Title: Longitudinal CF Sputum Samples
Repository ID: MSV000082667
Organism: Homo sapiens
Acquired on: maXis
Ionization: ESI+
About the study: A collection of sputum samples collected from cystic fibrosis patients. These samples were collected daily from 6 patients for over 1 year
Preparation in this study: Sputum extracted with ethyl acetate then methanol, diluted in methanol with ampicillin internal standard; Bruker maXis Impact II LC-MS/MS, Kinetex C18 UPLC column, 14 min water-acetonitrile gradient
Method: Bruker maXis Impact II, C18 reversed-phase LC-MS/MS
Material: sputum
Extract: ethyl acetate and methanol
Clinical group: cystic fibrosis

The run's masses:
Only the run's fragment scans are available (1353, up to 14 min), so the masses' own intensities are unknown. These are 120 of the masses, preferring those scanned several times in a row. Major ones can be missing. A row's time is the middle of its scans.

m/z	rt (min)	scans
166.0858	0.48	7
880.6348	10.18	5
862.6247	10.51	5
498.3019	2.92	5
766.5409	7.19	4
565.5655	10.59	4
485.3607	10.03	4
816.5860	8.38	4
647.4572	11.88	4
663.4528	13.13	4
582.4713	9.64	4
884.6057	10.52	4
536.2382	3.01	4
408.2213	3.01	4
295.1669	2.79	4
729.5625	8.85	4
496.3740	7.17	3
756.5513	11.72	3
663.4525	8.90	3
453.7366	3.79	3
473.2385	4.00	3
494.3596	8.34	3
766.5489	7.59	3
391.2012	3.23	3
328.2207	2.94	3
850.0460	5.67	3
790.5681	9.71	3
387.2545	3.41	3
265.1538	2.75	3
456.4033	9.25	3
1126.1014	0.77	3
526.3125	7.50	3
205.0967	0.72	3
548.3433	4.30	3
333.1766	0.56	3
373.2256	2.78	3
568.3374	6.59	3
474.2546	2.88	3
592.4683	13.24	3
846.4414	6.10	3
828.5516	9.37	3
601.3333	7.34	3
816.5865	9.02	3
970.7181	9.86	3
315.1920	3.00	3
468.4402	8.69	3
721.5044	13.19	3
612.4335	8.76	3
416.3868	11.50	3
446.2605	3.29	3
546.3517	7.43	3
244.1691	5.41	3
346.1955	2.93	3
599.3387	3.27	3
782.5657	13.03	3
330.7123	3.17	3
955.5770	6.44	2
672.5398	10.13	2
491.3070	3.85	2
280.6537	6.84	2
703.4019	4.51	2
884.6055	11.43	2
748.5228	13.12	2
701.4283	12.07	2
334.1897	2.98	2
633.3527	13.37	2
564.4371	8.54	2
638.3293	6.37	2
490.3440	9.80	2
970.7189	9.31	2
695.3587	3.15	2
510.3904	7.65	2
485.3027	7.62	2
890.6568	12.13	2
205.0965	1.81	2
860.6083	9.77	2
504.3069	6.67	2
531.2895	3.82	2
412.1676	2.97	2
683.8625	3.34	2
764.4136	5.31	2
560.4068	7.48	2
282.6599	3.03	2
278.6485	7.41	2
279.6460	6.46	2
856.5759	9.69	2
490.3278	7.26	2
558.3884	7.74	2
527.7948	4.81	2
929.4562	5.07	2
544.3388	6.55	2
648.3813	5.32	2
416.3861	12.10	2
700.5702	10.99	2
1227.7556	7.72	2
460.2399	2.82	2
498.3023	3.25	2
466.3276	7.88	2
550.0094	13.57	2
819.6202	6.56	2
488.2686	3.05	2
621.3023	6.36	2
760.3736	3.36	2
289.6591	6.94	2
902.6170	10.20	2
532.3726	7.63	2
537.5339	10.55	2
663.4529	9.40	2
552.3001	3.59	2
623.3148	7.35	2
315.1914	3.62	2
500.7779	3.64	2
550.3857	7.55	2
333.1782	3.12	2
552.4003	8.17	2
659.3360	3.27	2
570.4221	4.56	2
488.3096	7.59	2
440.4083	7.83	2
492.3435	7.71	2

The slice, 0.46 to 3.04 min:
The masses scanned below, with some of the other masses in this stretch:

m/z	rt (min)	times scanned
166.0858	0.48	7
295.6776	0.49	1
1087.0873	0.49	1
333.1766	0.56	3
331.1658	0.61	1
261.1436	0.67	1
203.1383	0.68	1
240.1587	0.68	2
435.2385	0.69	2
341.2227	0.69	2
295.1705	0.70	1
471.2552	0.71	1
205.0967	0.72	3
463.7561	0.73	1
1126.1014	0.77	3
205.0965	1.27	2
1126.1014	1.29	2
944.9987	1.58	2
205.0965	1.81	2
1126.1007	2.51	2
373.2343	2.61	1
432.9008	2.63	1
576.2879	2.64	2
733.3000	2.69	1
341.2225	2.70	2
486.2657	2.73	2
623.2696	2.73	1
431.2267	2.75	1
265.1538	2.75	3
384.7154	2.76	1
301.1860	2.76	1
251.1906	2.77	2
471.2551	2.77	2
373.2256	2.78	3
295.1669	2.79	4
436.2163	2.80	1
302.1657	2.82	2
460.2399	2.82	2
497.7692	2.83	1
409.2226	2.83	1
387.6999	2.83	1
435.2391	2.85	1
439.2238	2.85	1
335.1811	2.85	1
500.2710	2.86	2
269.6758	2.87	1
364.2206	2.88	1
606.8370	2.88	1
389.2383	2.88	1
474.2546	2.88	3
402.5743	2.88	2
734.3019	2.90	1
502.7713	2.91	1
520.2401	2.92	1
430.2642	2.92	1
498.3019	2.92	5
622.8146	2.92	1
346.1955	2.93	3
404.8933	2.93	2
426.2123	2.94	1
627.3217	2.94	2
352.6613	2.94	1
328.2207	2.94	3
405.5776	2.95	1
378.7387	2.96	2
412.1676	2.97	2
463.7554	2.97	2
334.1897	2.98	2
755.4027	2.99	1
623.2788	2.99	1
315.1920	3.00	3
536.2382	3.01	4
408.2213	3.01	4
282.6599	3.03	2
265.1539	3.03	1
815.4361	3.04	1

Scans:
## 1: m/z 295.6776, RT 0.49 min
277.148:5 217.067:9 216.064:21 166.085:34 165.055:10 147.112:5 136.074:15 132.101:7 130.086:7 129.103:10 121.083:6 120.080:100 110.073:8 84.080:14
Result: Fragments with one fitting formula: 84.080 C5H10N+. No confident formula. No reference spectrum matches.

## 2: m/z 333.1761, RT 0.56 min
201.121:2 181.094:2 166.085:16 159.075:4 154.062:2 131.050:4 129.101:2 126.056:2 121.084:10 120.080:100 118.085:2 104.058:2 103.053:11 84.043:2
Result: Best ion formula, uncertain: C13H25N4O6+. This spectrum alone may not be enough to confirm it. Estimated probability 0.65.
Peak formulas, by exact mass:
- 103.053 = C8H7+
- 120.080 = C8H10N+
- 166.085 = C9H12NO2+

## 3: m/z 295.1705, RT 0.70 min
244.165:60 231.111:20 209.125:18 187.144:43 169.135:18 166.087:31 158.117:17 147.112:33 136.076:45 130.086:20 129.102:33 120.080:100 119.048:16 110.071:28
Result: Fragments with one fitting formula: 130.086 C6H12NO2+, 129.102 C6H13N2O+. No confident formula. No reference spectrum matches.

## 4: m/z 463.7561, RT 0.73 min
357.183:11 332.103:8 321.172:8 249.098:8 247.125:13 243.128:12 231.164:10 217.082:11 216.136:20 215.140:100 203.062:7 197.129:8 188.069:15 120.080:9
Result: Fragments with one fitting formula: 120.080 C8H10N+. No confident formula. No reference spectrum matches.

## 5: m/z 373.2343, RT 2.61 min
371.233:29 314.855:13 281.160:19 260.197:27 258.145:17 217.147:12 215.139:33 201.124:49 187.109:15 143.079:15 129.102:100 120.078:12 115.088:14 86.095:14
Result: Fragments with one fitting formula: 129.102 C6H13N2O+, 86.095 C5H12N+. No confident formula. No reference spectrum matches.

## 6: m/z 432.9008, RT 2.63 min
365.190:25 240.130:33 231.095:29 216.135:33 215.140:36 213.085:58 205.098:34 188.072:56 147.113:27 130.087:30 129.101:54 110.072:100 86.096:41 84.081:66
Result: Fragments with one fitting formula: 147.113 C6H15N2O2+, 130.087 C6H12NO2+, 86.096 C5H12N+, 84.081 C5H10N+. No confident formula. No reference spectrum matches.

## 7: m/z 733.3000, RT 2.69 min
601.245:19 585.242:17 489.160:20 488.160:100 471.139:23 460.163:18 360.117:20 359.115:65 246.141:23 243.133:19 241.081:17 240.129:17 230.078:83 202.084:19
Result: No confident formula. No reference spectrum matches.

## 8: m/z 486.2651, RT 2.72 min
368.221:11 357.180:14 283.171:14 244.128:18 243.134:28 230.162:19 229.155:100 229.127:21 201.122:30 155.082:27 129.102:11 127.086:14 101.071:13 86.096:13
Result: Fragments with one fitting formula: 127.086 C6H11N2O+, 101.071 C4H9N2O+, 86.096 C5H12N+. No confident formula. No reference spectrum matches.

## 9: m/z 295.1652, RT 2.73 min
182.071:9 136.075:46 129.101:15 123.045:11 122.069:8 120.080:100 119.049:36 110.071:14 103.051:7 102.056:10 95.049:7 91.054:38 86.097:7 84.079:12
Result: Likely formula C15H22N2O4 ([M+H]+, ion C15H23N2O4+). Estimated probability 0.83.
Peak formulas, by exact mass:
- 86.097 = C5H12N+
- 91.054 = C7H7+
- 95.049 = C6H7O+
- 103.051 = C3H7N2O2+
- 119.049 = C8H7O+
- 120.080 = C8H10N+
- 129.101 = C6H13N2O+
- 136.075 = C8H10NO+

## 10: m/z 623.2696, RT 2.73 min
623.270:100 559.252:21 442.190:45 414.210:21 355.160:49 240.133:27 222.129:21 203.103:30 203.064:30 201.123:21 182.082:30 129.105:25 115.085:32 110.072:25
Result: Precursor loses CH2O2 + H2O to 559.252. No confident formula. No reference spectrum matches.

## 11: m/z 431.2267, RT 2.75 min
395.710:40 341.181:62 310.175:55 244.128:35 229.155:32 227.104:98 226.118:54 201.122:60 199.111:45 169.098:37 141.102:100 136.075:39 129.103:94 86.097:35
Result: Fragments with one fitting formula: 141.102 C7H13N2O+, 129.103 C6H13N2O+, 86.097 C5H12N+. No confident formula. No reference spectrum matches.

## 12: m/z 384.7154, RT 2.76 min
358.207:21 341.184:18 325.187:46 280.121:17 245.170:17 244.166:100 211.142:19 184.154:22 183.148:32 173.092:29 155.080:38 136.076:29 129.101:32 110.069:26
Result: Fragments with one fitting formula: 136.076 C8H10NO+. No confident formula. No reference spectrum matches.

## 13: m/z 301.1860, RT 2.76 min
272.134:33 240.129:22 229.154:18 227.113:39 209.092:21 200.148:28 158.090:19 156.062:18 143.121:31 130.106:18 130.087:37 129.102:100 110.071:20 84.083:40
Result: Fragments with one fitting formula: 129.102 C6H13N2O+, 110.071 C5H8N3+. No confident formula. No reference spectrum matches.

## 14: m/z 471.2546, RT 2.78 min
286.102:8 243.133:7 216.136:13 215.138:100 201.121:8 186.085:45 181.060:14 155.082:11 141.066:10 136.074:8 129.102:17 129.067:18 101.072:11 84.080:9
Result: Likely formula C20H34N6O7 ([M+H]+, ion C20H35N6O7+). Estimated probability 0.72. Likely class: Polypeptides. This scan alone may not settle the call.
Peak formulas, by exact mass:
- 84.080 = C5H10N+
- 129.067 = C5H9N2O2+
- 129.102 = C6H13N2O+
- 141.066 = C6H9N2O2+
- 155.082 = C7H11N2O2+
- 181.060 = C8H9N2O3+
- 215.138 = C10H19N2O3+
- 243.133 = C11H19N2O4+
- 286.102 = C11H16N3O6+

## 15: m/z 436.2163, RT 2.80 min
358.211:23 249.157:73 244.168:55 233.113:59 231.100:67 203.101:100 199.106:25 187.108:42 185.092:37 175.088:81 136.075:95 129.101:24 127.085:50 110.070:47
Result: No confident formula. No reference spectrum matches.

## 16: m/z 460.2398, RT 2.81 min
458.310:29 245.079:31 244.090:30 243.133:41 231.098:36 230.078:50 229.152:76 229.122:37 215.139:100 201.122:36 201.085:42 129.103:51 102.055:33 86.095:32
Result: Fragments with one fitting formula: 129.103 C6H13N2O+, 102.055 C4H8NO2+. No confident formula. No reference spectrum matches.

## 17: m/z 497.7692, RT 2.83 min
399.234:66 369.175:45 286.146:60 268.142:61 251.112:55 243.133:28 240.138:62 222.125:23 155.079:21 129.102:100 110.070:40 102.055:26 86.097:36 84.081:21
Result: Fragments with one fitting formula: 129.102 C6H13N2O+, 110.070 C5H8N3+, 102.055 C4H8NO2+, 86.097 C5H12N+, 84.081 C5H10N+. No confident formula. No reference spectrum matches.

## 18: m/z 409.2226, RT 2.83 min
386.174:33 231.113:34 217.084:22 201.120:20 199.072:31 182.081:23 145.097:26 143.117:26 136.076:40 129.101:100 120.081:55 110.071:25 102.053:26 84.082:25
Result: Fragments with one fitting formula: 145.097 C6H13N2O2+, 136.076 C8H10NO+, 120.081 C8H10N+, 110.071 C5H8N3+. No confident formula. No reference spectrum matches.

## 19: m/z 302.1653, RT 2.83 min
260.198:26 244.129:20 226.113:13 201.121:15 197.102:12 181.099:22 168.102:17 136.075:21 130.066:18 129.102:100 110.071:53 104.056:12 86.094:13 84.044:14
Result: Fragments with one fitting formula: 168.102 C9H14NO2+, 110.071 C5H8N3+, 84.044 C4H6NO+. No confident formula. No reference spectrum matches.

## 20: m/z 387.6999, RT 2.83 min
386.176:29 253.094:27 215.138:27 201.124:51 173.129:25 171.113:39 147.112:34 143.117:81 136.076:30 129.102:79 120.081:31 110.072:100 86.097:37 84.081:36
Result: Fragments with one fitting formula: 147.112 C6H15N2O2+, 136.076 C8H10NO+, 120.081 C8H10N+, 84.081 C5H10N+. No confident formula. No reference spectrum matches.

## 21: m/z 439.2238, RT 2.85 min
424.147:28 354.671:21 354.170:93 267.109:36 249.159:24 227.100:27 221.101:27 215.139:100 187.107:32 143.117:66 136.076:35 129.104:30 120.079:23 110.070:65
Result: Fragments with one fitting formula: 136.076 C8H10NO+, 110.070 C5H8N3+. No confident formula. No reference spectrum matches.

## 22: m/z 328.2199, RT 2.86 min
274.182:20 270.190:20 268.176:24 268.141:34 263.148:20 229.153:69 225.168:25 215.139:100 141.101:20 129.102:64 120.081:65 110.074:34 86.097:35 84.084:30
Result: Fragments with one fitting formula: 120.081 C8H10N+, 86.097 C5H12N+. No confident formula. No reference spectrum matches.

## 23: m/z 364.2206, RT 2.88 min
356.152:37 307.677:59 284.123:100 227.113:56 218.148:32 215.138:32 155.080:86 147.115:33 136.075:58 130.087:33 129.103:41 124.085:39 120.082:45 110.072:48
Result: Best ion formula, uncertain: C19H30N3O4+. This scan alone may not settle the call.

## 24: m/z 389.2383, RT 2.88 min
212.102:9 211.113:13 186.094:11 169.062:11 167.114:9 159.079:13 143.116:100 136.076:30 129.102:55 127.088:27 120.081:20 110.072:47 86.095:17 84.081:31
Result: Best ion formula, uncertain: C17H33N4O6+. This ion alone may not settle the call.

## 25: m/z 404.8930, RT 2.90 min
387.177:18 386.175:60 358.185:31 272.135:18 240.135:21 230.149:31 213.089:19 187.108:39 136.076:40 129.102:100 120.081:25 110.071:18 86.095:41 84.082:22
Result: Fragments with one fitting formula: 136.076 C8H10NO+, 120.081 C8H10N+. No confident formula. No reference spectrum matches.

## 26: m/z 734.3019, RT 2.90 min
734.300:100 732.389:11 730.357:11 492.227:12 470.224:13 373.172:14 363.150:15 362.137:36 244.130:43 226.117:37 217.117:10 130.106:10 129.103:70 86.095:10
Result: Best ion formula, uncertain: C29H48N7O13S+. Estimated probability 0.59.
Peak formulas, by exact mass:
- 86.095 = C5H12N+
- 129.103 = C6H13N2O+
- 226.117 = C10H16N3O3+
- 244.130 = C11H14N7+
- 734.300 = precursor

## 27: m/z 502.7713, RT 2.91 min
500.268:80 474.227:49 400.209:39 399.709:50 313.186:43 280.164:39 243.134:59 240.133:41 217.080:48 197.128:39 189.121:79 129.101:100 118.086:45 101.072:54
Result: Fragments with one fitting formula: 118.086 C5H12NO2+. No confident formula. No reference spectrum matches.

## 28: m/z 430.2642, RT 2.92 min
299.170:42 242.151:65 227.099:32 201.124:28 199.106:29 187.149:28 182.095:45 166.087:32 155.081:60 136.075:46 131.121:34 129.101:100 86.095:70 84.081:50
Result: Fragments with one fitting formula: 84.081 C5H10N+. No confident formula. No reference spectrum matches.

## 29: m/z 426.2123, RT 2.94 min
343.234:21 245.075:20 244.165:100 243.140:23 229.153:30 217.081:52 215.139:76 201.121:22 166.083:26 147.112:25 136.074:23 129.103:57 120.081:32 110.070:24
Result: Best ion formula, uncertain: C22H28N5O4+. This scan alone may not settle the call. Estimated probability 0.68.
Peak formulas, by exact mass:
- 110.070 = C5H8N3+
- 120.081 = C8H10N+
- 136.074 = C6H8N4+•
- 147.112 = C6H15N2O2+
- 166.083 = C4H12N3O4+
- 215.139 = C10H19N2O3+
- 229.153 = C11H21N2O3+
- 244.165 = C11H22N3O3+

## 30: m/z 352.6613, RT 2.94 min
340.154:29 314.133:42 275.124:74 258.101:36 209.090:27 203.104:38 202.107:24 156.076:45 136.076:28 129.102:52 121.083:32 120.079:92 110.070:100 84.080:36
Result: Fragments with one fitting formula: 136.076 C8H10NO+, 110.070 C5H8N3+, 84.080 C5H10N+. No confident formula. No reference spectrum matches.

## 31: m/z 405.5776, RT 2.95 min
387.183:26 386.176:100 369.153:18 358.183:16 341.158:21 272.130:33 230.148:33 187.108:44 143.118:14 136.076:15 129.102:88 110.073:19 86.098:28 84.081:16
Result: Fragments with one fitting formula: 143.118 C7H15N2O+, 136.076 C8H10NO+, 129.102 C6H13N2O+, 84.081 C5H10N+. No confident formula. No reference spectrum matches.

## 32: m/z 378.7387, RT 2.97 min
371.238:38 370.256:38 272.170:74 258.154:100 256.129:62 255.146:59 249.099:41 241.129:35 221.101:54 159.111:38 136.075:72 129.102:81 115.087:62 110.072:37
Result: Fragments with one fitting formula: 115.087 C5H11N2O+. No confident formula. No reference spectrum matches.

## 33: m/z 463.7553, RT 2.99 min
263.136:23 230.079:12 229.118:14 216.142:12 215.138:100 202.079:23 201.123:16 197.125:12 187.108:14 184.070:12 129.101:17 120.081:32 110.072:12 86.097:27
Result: Fragments with one fitting formula: 120.081 C8H10N+. No confident formula. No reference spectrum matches.

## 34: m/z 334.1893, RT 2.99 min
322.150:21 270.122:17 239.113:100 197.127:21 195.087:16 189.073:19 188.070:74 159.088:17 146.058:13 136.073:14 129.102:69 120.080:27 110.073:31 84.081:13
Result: Fragments with one fitting formula: 129.102 C6H13N2O+, 120.080 C8H10N+, 84.081 C5H10N+. No confident formula. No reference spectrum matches.

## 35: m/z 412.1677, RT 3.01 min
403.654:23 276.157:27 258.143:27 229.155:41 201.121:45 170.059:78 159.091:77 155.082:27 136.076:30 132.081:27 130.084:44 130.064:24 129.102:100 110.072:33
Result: Fragments with one fitting formula: 159.091 C10H11N2+, 136.076 C8H10NO+, 132.081 C9H10N+, 130.064 C9H8N+, 129.102 C6H13N2O+. No confident formula. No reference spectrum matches.

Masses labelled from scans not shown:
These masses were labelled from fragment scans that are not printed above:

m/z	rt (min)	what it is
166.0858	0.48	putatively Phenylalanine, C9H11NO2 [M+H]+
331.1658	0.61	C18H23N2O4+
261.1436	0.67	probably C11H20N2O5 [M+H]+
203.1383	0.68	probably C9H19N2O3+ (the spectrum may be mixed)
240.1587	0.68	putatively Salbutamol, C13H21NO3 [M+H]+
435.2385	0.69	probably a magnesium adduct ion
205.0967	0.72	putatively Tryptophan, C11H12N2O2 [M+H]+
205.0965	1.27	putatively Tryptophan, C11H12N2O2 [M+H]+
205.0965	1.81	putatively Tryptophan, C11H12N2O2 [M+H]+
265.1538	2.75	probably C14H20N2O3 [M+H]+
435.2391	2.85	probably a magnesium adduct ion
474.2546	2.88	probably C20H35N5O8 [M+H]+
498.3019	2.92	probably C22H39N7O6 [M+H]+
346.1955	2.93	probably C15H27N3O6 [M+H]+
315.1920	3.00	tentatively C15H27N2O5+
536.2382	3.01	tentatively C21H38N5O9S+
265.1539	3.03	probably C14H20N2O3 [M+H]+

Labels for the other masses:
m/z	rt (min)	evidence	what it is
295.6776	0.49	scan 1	unknown
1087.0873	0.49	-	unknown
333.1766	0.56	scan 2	tentatively C13H25N4O6+
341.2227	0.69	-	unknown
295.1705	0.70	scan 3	unknown
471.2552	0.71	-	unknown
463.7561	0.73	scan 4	unknown
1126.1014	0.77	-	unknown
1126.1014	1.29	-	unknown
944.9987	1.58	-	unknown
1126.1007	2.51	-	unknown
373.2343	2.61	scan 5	unknown
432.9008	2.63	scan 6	unknown
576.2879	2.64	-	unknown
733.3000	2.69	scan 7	unknown
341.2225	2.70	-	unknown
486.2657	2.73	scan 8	unknown
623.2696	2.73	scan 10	unknown
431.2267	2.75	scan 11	unknown
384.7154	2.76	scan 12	unknown
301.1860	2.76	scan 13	unknown
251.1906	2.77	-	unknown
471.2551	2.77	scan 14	probably C20H34N6O7 [M+H]+
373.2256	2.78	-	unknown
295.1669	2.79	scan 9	probably C15H22N2O4 [M+H]+
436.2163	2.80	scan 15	unknown
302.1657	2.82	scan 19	unknown
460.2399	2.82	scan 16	unknown
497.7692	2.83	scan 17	unknown
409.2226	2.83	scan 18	unknown
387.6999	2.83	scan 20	unknown
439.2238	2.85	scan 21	unknown
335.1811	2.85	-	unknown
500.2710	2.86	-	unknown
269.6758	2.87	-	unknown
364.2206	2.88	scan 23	tentatively C19H30N3O4+
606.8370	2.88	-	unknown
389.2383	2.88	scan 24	tentatively C17H33N4O6+
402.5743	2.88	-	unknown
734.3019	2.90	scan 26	tentatively C29H48N7O13S+
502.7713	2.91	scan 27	unknown
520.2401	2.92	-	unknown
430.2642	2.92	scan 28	unknown
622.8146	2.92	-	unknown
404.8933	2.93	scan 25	unknown
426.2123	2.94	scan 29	tentatively C22H28N5O4+
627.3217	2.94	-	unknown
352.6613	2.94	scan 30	unknown
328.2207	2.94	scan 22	unknown
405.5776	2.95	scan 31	unknown
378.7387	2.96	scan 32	unknown
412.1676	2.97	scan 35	unknown
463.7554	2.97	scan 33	unknown
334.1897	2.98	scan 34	unknown
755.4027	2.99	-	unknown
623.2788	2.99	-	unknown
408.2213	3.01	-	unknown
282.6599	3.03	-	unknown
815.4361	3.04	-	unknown